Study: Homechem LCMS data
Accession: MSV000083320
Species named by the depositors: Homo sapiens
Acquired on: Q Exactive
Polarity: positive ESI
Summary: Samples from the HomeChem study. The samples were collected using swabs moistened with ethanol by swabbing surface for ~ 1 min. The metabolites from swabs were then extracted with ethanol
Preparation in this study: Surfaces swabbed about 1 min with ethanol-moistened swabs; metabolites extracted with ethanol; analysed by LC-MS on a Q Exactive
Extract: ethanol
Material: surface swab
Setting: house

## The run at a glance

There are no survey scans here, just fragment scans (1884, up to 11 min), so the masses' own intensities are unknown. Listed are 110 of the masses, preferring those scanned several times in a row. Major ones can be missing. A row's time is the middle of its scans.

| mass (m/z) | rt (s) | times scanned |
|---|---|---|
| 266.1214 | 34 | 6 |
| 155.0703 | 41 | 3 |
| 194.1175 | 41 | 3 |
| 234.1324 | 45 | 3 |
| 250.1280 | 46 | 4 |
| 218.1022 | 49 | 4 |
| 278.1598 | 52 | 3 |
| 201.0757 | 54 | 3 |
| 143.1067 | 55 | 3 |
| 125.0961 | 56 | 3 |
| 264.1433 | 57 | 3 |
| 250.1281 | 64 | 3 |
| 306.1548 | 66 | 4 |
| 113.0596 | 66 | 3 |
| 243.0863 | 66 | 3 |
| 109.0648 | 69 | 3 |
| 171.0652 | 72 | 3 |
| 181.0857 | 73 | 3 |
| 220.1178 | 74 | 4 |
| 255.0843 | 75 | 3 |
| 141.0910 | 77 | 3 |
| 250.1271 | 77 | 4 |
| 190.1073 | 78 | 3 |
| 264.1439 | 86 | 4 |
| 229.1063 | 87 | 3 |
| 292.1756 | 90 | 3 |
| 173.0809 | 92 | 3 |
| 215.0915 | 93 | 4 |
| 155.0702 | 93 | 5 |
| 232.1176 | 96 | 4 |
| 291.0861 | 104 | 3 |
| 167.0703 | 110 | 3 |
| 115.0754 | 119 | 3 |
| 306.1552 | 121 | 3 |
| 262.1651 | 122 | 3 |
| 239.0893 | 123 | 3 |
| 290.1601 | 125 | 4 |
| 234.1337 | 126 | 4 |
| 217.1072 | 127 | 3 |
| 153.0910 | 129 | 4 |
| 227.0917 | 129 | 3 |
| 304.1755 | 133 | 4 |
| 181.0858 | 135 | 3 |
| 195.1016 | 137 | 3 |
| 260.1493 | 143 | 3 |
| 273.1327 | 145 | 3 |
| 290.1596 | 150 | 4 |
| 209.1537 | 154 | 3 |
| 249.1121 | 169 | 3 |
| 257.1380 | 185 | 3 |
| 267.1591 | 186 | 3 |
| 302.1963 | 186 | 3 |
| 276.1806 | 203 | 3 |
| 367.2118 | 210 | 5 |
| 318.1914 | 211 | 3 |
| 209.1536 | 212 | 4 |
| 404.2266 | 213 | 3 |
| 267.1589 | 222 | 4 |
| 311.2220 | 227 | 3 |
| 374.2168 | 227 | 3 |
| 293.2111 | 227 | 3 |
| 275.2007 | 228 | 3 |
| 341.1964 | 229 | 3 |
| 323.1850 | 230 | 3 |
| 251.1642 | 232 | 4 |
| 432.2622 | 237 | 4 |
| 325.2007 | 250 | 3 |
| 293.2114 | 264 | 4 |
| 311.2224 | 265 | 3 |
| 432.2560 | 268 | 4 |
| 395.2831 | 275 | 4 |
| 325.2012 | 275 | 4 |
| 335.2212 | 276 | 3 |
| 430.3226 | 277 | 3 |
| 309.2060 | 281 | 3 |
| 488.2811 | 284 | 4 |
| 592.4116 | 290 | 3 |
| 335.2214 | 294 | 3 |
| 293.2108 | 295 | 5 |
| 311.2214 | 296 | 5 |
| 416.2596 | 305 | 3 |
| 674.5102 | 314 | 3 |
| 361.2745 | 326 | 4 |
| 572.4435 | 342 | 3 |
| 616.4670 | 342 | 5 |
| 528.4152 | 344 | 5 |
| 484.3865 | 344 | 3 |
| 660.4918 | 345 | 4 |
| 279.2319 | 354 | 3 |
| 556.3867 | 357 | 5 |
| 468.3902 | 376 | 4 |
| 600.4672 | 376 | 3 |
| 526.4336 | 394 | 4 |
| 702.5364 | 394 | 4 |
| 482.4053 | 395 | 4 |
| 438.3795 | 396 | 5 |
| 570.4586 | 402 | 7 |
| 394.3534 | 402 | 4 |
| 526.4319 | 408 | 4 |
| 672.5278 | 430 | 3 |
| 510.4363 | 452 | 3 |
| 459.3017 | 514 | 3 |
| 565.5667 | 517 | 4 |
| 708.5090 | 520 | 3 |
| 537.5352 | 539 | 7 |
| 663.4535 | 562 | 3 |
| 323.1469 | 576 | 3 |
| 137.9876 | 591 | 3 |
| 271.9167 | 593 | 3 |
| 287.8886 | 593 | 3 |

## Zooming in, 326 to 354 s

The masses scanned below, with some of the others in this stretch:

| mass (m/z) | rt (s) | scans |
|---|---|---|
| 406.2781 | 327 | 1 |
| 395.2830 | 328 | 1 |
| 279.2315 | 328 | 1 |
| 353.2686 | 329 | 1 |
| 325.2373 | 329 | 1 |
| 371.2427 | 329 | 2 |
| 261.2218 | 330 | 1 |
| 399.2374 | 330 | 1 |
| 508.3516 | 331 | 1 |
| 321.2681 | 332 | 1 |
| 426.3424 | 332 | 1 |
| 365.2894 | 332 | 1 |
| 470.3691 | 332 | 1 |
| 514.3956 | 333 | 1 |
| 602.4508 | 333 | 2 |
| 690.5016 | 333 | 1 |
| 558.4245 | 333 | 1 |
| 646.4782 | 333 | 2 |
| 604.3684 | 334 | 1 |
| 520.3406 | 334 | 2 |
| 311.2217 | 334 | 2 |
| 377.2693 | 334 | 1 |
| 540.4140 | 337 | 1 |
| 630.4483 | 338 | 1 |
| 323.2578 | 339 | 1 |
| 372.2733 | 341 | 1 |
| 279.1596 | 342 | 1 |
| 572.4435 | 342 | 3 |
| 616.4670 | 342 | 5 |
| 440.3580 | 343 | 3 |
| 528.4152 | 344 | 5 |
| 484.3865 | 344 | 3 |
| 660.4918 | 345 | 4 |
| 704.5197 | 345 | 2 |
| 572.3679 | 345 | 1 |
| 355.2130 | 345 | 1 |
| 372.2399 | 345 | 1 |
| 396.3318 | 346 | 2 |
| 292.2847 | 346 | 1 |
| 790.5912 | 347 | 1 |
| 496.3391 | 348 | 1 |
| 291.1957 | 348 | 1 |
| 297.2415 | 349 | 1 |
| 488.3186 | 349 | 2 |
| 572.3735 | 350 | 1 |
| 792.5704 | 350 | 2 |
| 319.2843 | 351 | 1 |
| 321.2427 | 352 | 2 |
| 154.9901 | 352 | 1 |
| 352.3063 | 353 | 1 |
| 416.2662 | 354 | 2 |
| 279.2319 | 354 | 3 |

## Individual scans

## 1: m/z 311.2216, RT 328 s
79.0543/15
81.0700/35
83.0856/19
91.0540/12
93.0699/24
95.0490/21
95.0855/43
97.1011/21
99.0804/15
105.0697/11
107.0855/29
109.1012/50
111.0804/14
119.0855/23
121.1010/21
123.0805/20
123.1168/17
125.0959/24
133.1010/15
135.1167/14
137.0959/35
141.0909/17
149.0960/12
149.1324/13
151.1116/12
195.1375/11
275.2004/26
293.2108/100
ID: Composition C18H31O4+; not identified further. Class: Fatty Acyls.
Fragment ions:
- 293.2108 C18H29O3+
- 275.2004 C18H27O2+
- 195.1375 C12H19O2+
- 151.1116 C10H15O+
- 149.1324 C11H17+
- 149.0960 C10H13O+
- 141.0909 C8H13O2+
- 137.0959 C9H13O+
- 135.1167 C10H15+
- 133.1010 C10H13+
- 125.0959 C8H13O+
- 123.1168 C9H15+
- 119.0855 C9H11+
- 111.0804 C7H11O+
- 109.1012 C8H13+
- 107.0855 C8H11+
- 105.0697 C8H9+
- 99.0804 C6H11O+
- 97.1011 C7H13+
- 95.0855 C7H11+
- 95.0490 C6H7O+
- 93.0699 C7H9+
- 91.0540 C7H7+
- 83.0856 C6H11+
- 81.0700 C6H9+
- 79.0543 C6H7+

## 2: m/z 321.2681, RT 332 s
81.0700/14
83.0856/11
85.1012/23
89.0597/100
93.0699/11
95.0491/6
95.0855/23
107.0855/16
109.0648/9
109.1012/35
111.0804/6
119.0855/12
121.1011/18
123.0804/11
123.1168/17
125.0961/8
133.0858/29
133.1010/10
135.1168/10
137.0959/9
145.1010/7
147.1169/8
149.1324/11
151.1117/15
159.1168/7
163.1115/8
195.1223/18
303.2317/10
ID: Low-mass fragments fit 119.0855 C9H11+, 111.0804 C7H11O+, 109.1012 C8H13+, 109.0648 C7H9O+, 107.0855 C8H11+, 95.0855 C7H11+, 95.0491 C6H7O+, 93.0699 C7H9+, 89.0597 C4H9O2+, 85.1012 C6H13+, 83.0856 C6H11+, 81.0700 C6H9+. Commonly read as 89.0597 (polyethylene glycol unit), though other structures fit. Formula: undetermined. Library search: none.

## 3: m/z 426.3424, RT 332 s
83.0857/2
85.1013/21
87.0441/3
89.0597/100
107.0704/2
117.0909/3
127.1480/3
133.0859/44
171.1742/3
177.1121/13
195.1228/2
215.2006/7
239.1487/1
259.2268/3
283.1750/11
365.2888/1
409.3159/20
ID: [M+NH4]+ of C21H44O7; best candidate, uncertain: CCCCCCCCCOCCOCCOCCOCCOCCOCCO. Class: Organooxygen compounds.
Candidates for C21H44O7 [M+NH4]+, with the chance of each:
- CCCCCCCCCOCCOCCOCCOCCOCCOCCO: 66%
- not listed: 34%
Fragment ions:
- 409.3159 C21H45O7+
- 283.1750 C12H27O7+
- 215.2006 C13H27O2+
- 177.1121 C8H17O4+
- 133.0859 C6H13O3+
- 89.0597 C4H9O2+
- 85.1013 C6H13+

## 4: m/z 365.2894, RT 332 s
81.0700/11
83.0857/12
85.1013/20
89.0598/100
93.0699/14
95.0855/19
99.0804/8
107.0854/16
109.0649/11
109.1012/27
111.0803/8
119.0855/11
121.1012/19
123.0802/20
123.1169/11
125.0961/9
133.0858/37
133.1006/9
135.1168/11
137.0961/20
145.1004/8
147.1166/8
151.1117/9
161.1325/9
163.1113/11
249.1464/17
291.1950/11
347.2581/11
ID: C19H41O6+; most likely C19H40O6 as [M+H]+. No structure assigned.
Fragment ions:
- 163.1113 C11H15O+
- 161.1325 C12H17+
- 151.1117 C10H15O+
- 147.1166 C11H15+
- 145.1004 C11H13+
- 137.0961 C9H13O+
- 135.1168 C10H15+
- 133.1006 C10H13+
- 133.0858 C6H13O3+
- 125.0961 C8H13O+
- 123.1169 C9H15+
- 119.0855 C9H11+
- 111.0803 C7H11O+
- 109.1012 C8H13+
- 109.0649 C7H9O+
- 107.0854 C8H11+
- 99.0804 C6H11O+
- 95.0855 C7H11+
- 93.0699 C7H9+
- 89.0598 C4H9O2+
- 85.1013 C6H13+
- 83.0857 C6H11+
- 81.0700 C6H9+

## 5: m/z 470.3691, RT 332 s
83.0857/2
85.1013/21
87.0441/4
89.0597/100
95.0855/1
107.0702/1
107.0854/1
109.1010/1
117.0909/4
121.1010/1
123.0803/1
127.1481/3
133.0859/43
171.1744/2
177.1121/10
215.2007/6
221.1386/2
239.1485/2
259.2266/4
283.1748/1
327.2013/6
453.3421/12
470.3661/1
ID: [M+NH4]+ of C23H48O8; best candidate, uncertain: CCCCCCCCCOCCOCCOCCOCCOCCOCCOCCO. Class: Organooxygen compounds.
Candidates for C23H48O8 [M+NH4]+, with the chance of each:
- CCCCCCCCCOCCOCCOCCOCCOCCOCCOCCO: 62%
- not listed: 38%
Fragment ions:
- 470.3661 C23H52NO8+ precursor
- 453.3421 C23H49O8+
- 327.2013 C14H31O8+
- 215.2007 C13H27O2+
- 177.1121 C8H17O4+
- 133.0859 C6H13O3+
- 89.0597 C4H9O2+
- 85.1013 C6H13+

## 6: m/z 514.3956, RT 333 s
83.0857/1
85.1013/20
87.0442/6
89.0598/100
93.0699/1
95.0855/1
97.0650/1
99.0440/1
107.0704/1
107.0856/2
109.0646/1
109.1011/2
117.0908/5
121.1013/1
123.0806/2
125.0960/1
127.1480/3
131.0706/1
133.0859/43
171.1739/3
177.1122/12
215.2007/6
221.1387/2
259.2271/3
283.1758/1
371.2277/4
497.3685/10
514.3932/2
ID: [M+NH4]+ of C25H52O9; best candidate, uncertain: CCCCCCCCCOCCOCCOCCOCCOCCOCCOCCOCCO. Class: Organooxygen compounds.
Candidates for C25H52O9 [M+NH4]+, with the chance of each:
- CCCCCCCCCOCCOCCOCCOCCOCCOCCOCCOCCO: 65%
- not listed: 35%
Fragment ions:
- 514.3932 C25H56NO9+ precursor
- 497.3685 C25H53O9+
- 215.2007 C13H27O2+
- 177.1122 C8H17O4+
- 133.0859 C6H13O3+
- 117.0908 C6H13O2+
- 89.0598 C4H9O2+
- 87.0442 C4H7O2+
- 85.1013 C6H13+

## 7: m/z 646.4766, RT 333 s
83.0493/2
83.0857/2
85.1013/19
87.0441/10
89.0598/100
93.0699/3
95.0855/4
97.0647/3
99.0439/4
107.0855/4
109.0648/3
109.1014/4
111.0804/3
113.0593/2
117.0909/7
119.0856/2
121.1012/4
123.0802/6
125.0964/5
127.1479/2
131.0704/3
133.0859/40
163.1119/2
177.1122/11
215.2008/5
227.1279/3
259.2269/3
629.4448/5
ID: [M+NH4]+ of C31H64O12; a weak lead is CCCCCCCCCOCCOCCOCCOCCOCCOCCOCCOCCOCCOCCOCCO or something close to it.
Candidates for C31H64O12 [M+NH4]+, with the chance of each:
- CCCCCCCCCOCCOCCOCCOCCOCCOCCOCCOCCOCCOCCOCCO: 36%
- not listed: 64%
Fragment ions:
- 629.4448 C31H65O12+
- 215.2008 C13H27O2+
- 177.1122 C8H17O4+
- 133.0859 C6H13O3+
- 125.0964 C8H13O+
- 117.0909 C6H13O2+
- 99.0439 C5H7O2+
- 95.0855 C7H11+
- 89.0598 C4H9O2+
- 87.0441 C4H7O2+
- 85.1013 C6H13+

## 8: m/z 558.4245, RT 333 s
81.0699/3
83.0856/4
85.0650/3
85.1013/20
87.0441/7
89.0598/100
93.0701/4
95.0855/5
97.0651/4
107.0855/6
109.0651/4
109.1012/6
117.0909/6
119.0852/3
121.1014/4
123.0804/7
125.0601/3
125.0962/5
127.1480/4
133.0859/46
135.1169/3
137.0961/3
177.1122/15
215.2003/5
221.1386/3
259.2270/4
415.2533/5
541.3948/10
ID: [M+NH4]+ of C27H56O10; best candidate, uncertain: CCCCCCCCCOCCOCCOCCOCCOCCOCCOCCOCCOCCO. Class: Organooxygen compounds.
Candidates for C27H56O10 [M+NH4]+, with the chance of each:
- CCCCCCCCCOCCOCCOCCOCCOCCOCCOCCOCCOCCO: 67%
- not listed: 33%
Fragment ions:
- 541.3948 C27H57O10+
- 415.2533 C18H39O10+
- 215.2003 C13H27O2+
- 177.1122 C8H17O4+
- 133.0859 C6H13O3+
- 125.0962 C8H13O+
- 117.0909 C6H13O2+
- 109.1012 C8H13+
- 107.0855 C8H11+
- 95.0855 C7H11+
- 89.0598 C4H9O2+
- 87.0441 C4H7O2+
- 85.1013 C6H13+
- 83.0856 C6H11+

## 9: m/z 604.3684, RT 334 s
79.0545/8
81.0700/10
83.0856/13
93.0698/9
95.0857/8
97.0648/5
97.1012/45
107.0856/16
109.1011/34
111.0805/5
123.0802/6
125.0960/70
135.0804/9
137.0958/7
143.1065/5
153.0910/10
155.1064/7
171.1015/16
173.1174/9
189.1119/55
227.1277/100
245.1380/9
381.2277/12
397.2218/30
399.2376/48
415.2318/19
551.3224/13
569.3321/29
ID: Ion formula probably C30H54NO11+.
Fragment ions:
- 569.3321 C30H49O10+
- 551.3224 C30H47O9+
- 415.2318 C21H35O8+
- 399.2376 C21H35O7+
- 397.2218 C21H33O7+
- 381.2277 C21H33O6+
- 245.1380 C12H21O5+
- 227.1277 C12H19O4+
- 189.1119 C9H17O4+
- 173.1174 C9H17O3+
- 171.1015 C9H15O3+
- 155.1064 C9H15O2+
- 153.0910 C9H13O2+
- 143.1065 C8H15O2+
- 137.0958 C9H13O+
- 135.0804 C9H11O+
- 125.0960 C8H13O+
- 111.0805 C7H11O+
- 109.1011 C8H13+
- 107.0856 C8H11+
- 97.1012 C7H13+
- 97.0648 C6H9O+
- 95.0857 C7H11+
- 93.0698 C7H9+
- 83.0856 C6H11+
- 81.0700 C6H9+
- 79.0545 C6H7+

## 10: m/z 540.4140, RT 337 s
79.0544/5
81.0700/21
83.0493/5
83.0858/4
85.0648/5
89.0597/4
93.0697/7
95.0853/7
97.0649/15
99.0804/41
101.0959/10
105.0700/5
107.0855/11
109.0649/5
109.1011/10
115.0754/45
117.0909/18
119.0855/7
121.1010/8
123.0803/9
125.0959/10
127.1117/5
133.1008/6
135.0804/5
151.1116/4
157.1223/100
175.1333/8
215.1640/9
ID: Low-mass fragments fit 157.1223 C9H17O2+, 135.0804 C9H11O+, 133.1008 C10H13+, 127.1117 C8H15O+, 125.0959 C8H13O+, 119.0855 C9H11+, 117.0909 C6H13O2+, 115.0754 C6H11O2+, 109.1011 C8H13+, 107.0855 C8H11+, 105.0700 C8H9+, 101.0959 C6H13O+, 99.0804 C6H11O+, 97.0649 C6H9O+, 95.0853 C7H11+, 93.0697 C7H9+, 85.0648 C5H9O+, 81.0700 C6H9+. Formula: undetermined. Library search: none.

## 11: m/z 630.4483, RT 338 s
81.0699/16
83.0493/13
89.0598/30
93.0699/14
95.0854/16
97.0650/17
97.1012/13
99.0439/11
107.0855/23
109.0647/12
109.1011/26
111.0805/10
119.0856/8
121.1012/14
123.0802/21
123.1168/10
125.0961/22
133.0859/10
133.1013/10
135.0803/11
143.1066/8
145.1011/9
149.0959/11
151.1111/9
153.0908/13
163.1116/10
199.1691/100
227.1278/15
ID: Low-mass fragments fit 163.1116 C11H15O+, 149.0959 C10H13O+, 145.1011 C11H13+, 143.1066 C8H15O2+, 135.0803 C9H11O+, 133.1013 C10H13+, 133.0859 C6H13O3+, 125.0961 C8H13O+, 123.1168 C9H15+, 119.0856 C9H11+, 111.0805 C7H11O+, 109.1011 C8H13+, 109.0647 C7H9O+, 107.0855 C8H11+, 99.0439 C5H7O2+, 97.1012 C7H13+, 97.0650 C6H9O+, 95.0854 C7H11+, 93.0699 C7H9+, 89.0598 C4H9O2+, 83.0493 C5H7O+, 81.0699 C6H9+. Commonly read as 89.0598 (polyethylene glycol unit), though other structures fit. Ranked ion formulas (unconfirmed): C34H65NO7P+ 0.43. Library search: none.

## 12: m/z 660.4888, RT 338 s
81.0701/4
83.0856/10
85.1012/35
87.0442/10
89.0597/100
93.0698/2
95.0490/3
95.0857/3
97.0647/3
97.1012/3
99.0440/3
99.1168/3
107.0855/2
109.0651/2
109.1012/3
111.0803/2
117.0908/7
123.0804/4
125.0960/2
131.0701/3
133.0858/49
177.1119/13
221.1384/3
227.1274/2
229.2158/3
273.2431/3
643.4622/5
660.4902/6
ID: [M+NH4]+ of C32H66O12; a weak lead is CCCCCCCCCCOCCOCCOCCOCCOCCOCCOCCOCCOCCOCCOCCO or something close to it. Class: Organooxygen compounds.
Candidates for C32H66O12 [M+NH4]+, with the chance of each:
- CCCCCCCCCCOCCOCCOCCOCCOCCOCCOCCOCCOCCOCCOCCO: 37%
- not listed: 63%
Fragment ions:
- 660.4902 C32H70NO12+ precursor
- 643.4622 C32H67O12+
- 177.1119 C8H17O4+
- 133.0858 C6H13O3+
- 117.0908 C6H13O2+
- 89.0597 C4H9O2+
- 87.0442 C4H7O2+
- 85.1012 C6H13+
- 83.0856 C6H11+

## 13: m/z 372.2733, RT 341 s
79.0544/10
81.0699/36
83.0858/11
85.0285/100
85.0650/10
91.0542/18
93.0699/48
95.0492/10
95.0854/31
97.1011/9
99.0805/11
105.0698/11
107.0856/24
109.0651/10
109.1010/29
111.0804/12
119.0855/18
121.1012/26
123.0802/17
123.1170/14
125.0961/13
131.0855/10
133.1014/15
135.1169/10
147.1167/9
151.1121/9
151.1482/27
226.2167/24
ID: Ion formula probably C20H38NO5+.
Fragment ions:
- 226.2167 C14H28NO+
- 151.1482 C11H19+
- 151.1121 C10H15O+
- 147.1167 C11H15+
- 135.1169 C10H15+
- 133.1014 C10H13+
- 131.0855 C10H11+
- 125.0961 C8H13O+
- 123.1170 C9H15+
- 119.0855 C9H11+
- 111.0804 C7H11O+
- 109.1010 C8H13+
- 109.0651 C7H9O+
- 107.0856 C8H11+
- 105.0698 C8H9+
- 99.0805 C6H11O+
- 97.1011 C7H13+
- 95.0854 C7H11+
- 95.0492 C6H7O+
- 93.0699 C7H9+
- 91.0542 C7H7+
- 85.0650 C5H9O+
- 85.0285 C4H5O2+
- 83.0858 C6H11+
- 81.0699 C6H9+
- 79.0544 C6H7+

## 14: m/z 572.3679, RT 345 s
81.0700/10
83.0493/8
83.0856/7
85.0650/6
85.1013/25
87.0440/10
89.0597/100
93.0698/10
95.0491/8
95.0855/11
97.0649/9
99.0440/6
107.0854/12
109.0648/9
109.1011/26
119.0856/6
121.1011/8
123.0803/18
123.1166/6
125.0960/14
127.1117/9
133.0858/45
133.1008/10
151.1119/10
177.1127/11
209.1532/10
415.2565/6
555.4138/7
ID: Ion formula probably C28H56NNaO7P+. The call may need more than this one scan.
Fragment ions:
- 209.1532 C13H21O2+
- 151.1119 C10H15O+
- 133.1008 C10H13+
- 127.1117 C8H15O+
- 125.0960 C8H13O+
- 123.1166 C9H15+
- 119.0856 C9H11+
- 109.1011 C8H13+
- 109.0648 C7H9O+
- 107.0854 C8H11+
- 99.0440 C5H7O2+
- 97.0649 C6H9O+
- 95.0855 C7H11+
- 95.0491 C6H7O+
- 93.0698 C7H9+
- 87.0440 C4H7O2+
- 85.1013 C6H13+
- 85.0650 C5H9O+
- 83.0856 C6H11+
- 83.0493 C5H7O+
- 81.0700 C6H9+

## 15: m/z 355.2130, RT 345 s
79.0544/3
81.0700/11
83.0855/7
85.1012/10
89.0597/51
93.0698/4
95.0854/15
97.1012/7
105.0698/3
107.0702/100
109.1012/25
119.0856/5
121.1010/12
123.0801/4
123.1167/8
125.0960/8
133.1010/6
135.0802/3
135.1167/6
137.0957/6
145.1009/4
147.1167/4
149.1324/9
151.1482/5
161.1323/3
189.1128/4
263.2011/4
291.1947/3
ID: [M+H]+ of C16H34O6S; a weak lead is 2-(2-dodecoxyethoxy)ethyl hydrogen sulfate, CCCCCCCCCCCCOCCOCCOS(=O)(=O)O or something close to it.
Fragment ions:
- 189.1128 C9H17O4+
- 151.1482 C11H19+
- 149.1324 C11H17+
- 137.0957 C9H13O+
- 135.1167 C10H15+
- 133.1010 C10H13+
- 125.0960 C8H13O+
- 123.1167 C9H15+
- 119.0856 C9H11+
- 109.1012 C8H13+
- 107.0702 C4H11O3+
- 97.1012 C7H13+
- 95.0854 C7H11+
- 93.0698 C7H9+
- 89.0597 C4H9O2+
- 85.1012 C6H13+
- 83.0855 C6H11+
- 81.0700 C6H9+

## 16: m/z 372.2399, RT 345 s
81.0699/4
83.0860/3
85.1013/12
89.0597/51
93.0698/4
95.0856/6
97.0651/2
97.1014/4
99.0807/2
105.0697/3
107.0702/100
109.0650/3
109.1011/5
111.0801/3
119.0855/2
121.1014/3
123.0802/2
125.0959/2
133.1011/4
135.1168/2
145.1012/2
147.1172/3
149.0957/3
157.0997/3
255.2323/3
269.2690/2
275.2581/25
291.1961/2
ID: Elutes with scan 15, and the two masses fit one molecule, C16H34O6S, as [M+H]+ there and [M+NH4]+ here. [M+NH4]+ of C16H34O6S; probably 2-(2-dodecoxyethoxy)ethyl hydrogen sulfate, CCCCCCCCCCCCOCCOCCOS(=O)(=O)O or a near isomer. Class: Organic sulfuric acids and derivatives.
Fragment ions:
- 275.2581 C16H35O3+
- 109.1011 C8H13+
- 107.0702 C4H11O3+
- 95.0856 C7H11+
- 89.0597 C4H9O2+
- 85.1013 C6H13+
- 81.0699 C6H9+

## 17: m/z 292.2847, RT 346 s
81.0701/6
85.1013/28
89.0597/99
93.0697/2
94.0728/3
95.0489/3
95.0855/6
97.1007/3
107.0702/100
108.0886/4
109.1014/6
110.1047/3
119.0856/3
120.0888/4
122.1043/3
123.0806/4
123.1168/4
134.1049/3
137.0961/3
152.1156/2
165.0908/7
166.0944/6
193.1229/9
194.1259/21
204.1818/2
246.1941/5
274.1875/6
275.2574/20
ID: [M+NH4]+ of C16H34O3; a weak lead is 2-(2-dodecoxyethoxy)ethanol, CCCCCCCCCCCCOCCOCCO or something close to it. Class: Organooxygen compounds.
Fragment ions:
- 275.2574 C16H35O3+
- 109.1014 C8H13+
- 107.0702 C4H11O3+
- 95.0855 C7H11+
- 85.1013 C6H13+
- 81.0701 C6H9+

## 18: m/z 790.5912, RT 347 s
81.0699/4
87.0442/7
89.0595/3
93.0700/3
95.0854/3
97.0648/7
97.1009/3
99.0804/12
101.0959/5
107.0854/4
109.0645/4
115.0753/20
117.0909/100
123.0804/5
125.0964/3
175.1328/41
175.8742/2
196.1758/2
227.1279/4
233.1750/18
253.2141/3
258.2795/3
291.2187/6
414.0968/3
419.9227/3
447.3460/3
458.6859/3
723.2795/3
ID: Likely CC(O)COC(C)COC(C)COC(C)COC(C)COC(C)COC(C)COC(C)COC(C)COC(C)COC(C)COC(C)COC(C)CO (C39H80O14, [M+NH4]+). Class: Organooxygen compounds.
Candidates for C39H80O14 [M+NH4]+, with the chance of each:
- CC(O)COC(C)COC(C)COC(C)COC(C)COC(C)COC(C)COC(C)COC(C)COC(C)COC(C)COC(C)COC(C)CO: 74%
- not listed: 26%
Fragment ions:
- 233.1750 C12H25O4+
- 175.1328 C9H19O3+
- 117.0909 C6H13O2+
- 115.0753 C6H11O2+
- 107.0854 C8H11+
- 101.0959 C6H13O+
- 99.0804 C6H11O+
- 97.0648 C6H9O+
- 87.0442 C4H7O2+

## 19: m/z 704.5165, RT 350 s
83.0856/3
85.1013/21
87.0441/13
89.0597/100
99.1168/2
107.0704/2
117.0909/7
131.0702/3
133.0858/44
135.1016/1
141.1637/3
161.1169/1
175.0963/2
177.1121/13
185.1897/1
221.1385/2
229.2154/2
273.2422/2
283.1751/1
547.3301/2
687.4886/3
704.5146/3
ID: [M+NH4]+ of C34H70O13; a weak lead is CCCCCCCCCCOCCOCCOCCOCCOCCOCCOCCOCCOCCOCCOCCOCCO or something close to it. Class: Organooxygen compounds.
Fragment ions:
- 704.5146 C34H74NO13+ precursor
- 177.1121 C8H17O4+
- 133.0858 C6H13O3+
- 117.0909 C6H13O2+
- 89.0597 C4H9O2+
- 87.0441 C4H7O2+
- 85.1013 C6H13+

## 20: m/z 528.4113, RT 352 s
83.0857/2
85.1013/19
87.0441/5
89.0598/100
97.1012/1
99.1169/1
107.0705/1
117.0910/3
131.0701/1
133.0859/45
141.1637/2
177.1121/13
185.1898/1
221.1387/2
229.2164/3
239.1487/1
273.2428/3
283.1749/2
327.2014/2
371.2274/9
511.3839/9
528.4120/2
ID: [M+NH4]+ of C26H54O9; a weak lead is CCCCCCCCCCOCCOCCOCCOCCOCCOCCOCCOCCO or something close to it. Class: Organooxygen compounds.
Fragment ions:
- 528.4120 C26H58NO9+ precursor
- 511.3839 C26H55O9+
- 371.2274 C16H35O9+
- 177.1121 C8H17O4+
- 133.0859 C6H13O3+
- 89.0598 C4H9O2+
- 87.0441 C4H7O2+
- 85.1013 C6H13+

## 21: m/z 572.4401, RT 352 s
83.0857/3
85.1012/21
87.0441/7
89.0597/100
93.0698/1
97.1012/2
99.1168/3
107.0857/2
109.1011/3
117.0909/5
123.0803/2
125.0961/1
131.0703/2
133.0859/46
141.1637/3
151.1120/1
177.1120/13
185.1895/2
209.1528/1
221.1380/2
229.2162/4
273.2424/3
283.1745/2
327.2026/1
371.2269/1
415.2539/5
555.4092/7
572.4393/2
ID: [M+NH4]+ of C28H58O10; a weak lead is CCCCCCCCCCOCCOCCOCCOCCOCCOCCOCCOCCOCCO or something close to it. Class: Organooxygen compounds.
Fragment ions:
- 572.4393 C28H62NO10+ precursor
- 555.4092 C28H59O10+
- 415.2539 C18H39O10+
- 229.2162 C14H29O2+
- 177.1120 C8H17O4+
- 133.0859 C6H13O3+
- 117.0909 C6H13O2+
- 89.0597 C4H9O2+
- 87.0441 C4H7O2+
- 85.1012 C6H13+

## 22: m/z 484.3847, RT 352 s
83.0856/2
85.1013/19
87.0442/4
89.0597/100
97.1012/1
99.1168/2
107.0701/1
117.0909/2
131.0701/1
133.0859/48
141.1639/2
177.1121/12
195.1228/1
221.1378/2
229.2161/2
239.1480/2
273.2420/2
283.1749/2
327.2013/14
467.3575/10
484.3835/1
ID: [M+NH4]+ of C24H50O8; a weak lead is CCCCCCCCCCOCCOCCOCCOCCOCCOCCOCCO or something close to it. Class: Organooxygen compounds.
Fragment ions:
- 484.3835 C24H54NO8+ precursor
- 467.3575 C24H51O8+
- 327.2013 C14H31O8+
- 177.1121 C8H17O4+
- 133.0859 C6H13O3+
- 89.0597 C4H9O2+
- 87.0442 C4H7O2+
- 85.1013 C6H13+

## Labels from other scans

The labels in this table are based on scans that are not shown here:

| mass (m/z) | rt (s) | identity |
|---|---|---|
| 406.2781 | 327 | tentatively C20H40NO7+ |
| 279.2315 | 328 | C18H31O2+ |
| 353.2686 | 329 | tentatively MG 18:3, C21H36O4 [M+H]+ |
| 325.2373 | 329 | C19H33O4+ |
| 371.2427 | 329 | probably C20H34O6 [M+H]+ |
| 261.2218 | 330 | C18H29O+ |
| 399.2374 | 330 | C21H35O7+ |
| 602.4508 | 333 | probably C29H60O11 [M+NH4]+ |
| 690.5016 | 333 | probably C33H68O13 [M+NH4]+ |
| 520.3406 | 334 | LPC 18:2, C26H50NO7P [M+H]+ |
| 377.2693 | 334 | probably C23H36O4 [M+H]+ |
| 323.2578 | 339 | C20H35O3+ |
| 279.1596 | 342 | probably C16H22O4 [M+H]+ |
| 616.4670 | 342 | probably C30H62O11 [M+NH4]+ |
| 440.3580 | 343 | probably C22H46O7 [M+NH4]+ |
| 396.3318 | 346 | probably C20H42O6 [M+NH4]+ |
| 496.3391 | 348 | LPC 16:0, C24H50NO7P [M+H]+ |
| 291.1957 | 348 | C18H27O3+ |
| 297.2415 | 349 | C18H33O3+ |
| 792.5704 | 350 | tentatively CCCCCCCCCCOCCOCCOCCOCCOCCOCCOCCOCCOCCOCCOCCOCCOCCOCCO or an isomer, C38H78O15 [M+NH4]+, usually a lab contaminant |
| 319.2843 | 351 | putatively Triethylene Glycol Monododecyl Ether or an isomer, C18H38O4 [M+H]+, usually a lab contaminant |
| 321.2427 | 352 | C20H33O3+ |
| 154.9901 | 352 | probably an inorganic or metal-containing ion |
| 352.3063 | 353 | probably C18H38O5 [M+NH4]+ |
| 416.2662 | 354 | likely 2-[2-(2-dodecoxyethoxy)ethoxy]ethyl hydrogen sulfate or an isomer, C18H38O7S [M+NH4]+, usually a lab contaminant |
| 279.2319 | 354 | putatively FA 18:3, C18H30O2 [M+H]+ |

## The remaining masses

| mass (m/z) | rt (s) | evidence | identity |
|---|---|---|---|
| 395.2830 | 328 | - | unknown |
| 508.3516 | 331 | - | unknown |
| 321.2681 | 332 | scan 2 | unknown |
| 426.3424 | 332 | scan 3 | tentatively CCCCCCCCCOCCOCCOCCOCCOCCOCCO, C21H44O7 [M+NH4]+, usually a lab contaminant |
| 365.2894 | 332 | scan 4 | probably C19H40O6 [M+H]+ |
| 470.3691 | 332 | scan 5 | tentatively CCCCCCCCCOCCOCCOCCOCCOCCOCCOCCO, C23H48O8 [M+NH4]+, usually a lab contaminant |
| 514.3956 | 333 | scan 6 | tentatively CCCCCCCCCOCCOCCOCCOCCOCCOCCOCCOCCO, C25H52O9 [M+NH4]+, usually a lab contaminant |
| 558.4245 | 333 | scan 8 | tentatively CCCCCCCCCOCCOCCOCCOCCOCCOCCOCCOCCOCCO, C27H56O10 [M+NH4]+, usually a lab contaminant |
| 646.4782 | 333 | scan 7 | tentatively CCCCCCCCCOCCOCCOCCOCCOCCOCCOCCOCCOCCOCCOCCO or an isomer, C31H64O12 [M+NH4]+, usually a lab contaminant |
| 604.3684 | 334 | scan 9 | tentatively C30H54NO11+ |
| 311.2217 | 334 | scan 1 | C18H31O4+ |
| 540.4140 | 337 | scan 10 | unknown |
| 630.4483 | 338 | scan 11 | unknown |
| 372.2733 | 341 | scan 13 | tentatively C20H38NO5+ |
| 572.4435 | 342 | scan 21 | tentatively CCCCCCCCCCOCCOCCOCCOCCOCCOCCOCCOCCOCCO or an isomer, C28H58O10 [M+NH4]+, usually a lab contaminant |
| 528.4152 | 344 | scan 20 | tentatively CCCCCCCCCCOCCOCCOCCOCCOCCOCCOCCOCCO or an isomer, C26H54O9 [M+NH4]+, usually a lab contaminant |
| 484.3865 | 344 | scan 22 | tentatively CCCCCCCCCCOCCOCCOCCOCCOCCOCCOCCO or an isomer, C24H50O8 [M+NH4]+, usually a lab contaminant |
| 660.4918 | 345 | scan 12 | tentatively CCCCCCCCCCOCCOCCOCCOCCOCCOCCOCCOCCOCCOCCOCCO or an isomer, C32H66O12 [M+NH4]+, usually a lab contaminant |
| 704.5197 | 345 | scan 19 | tentatively CCCCCCCCCCOCCOCCOCCOCCOCCOCCOCCOCCOCCOCCOCCOCCO or an isomer, C34H70O13 [M+NH4]+, usually a lab contaminant |
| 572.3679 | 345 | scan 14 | tentatively C28H56NNaO7P+ |
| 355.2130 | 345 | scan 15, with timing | probably [M+H]+ of the molecule that gives 372.2399 (likely 2-(2-dodecoxyethoxy)ethyl hydrogen sulfate or an isomer), usually a lab contaminant |
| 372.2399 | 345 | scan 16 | likely 2-(2-dodecoxyethoxy)ethyl hydrogen sulfate or an isomer, C16H34O6S [M+NH4]+, usually a lab contaminant |
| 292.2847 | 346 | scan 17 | tentatively 2-(2-dodecoxyethoxy)ethanol or an isomer, C16H34O3 [M+NH4]+, usually a lab contaminant |
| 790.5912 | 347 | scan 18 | likely CC(O)COC(C)COC(C)COC(C)COC(C)COC(C)COC(C)COC(C)COC(C)COC(C)COC(C)COC(C)COC(C)CO, C39H80O14 [M+NH4]+, usually a lab contaminant |
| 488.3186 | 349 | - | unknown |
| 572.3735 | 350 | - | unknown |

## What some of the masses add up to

- At 345 s, 2 masses probably come from one molecule, likely 2-(2-dodecoxyethoxy)ethyl hydrogen sulfate or an isomer (C16H34O6S), usually a lab contaminant: 372.2399 [M+NH4]+ and 355.2130 [M+H]+.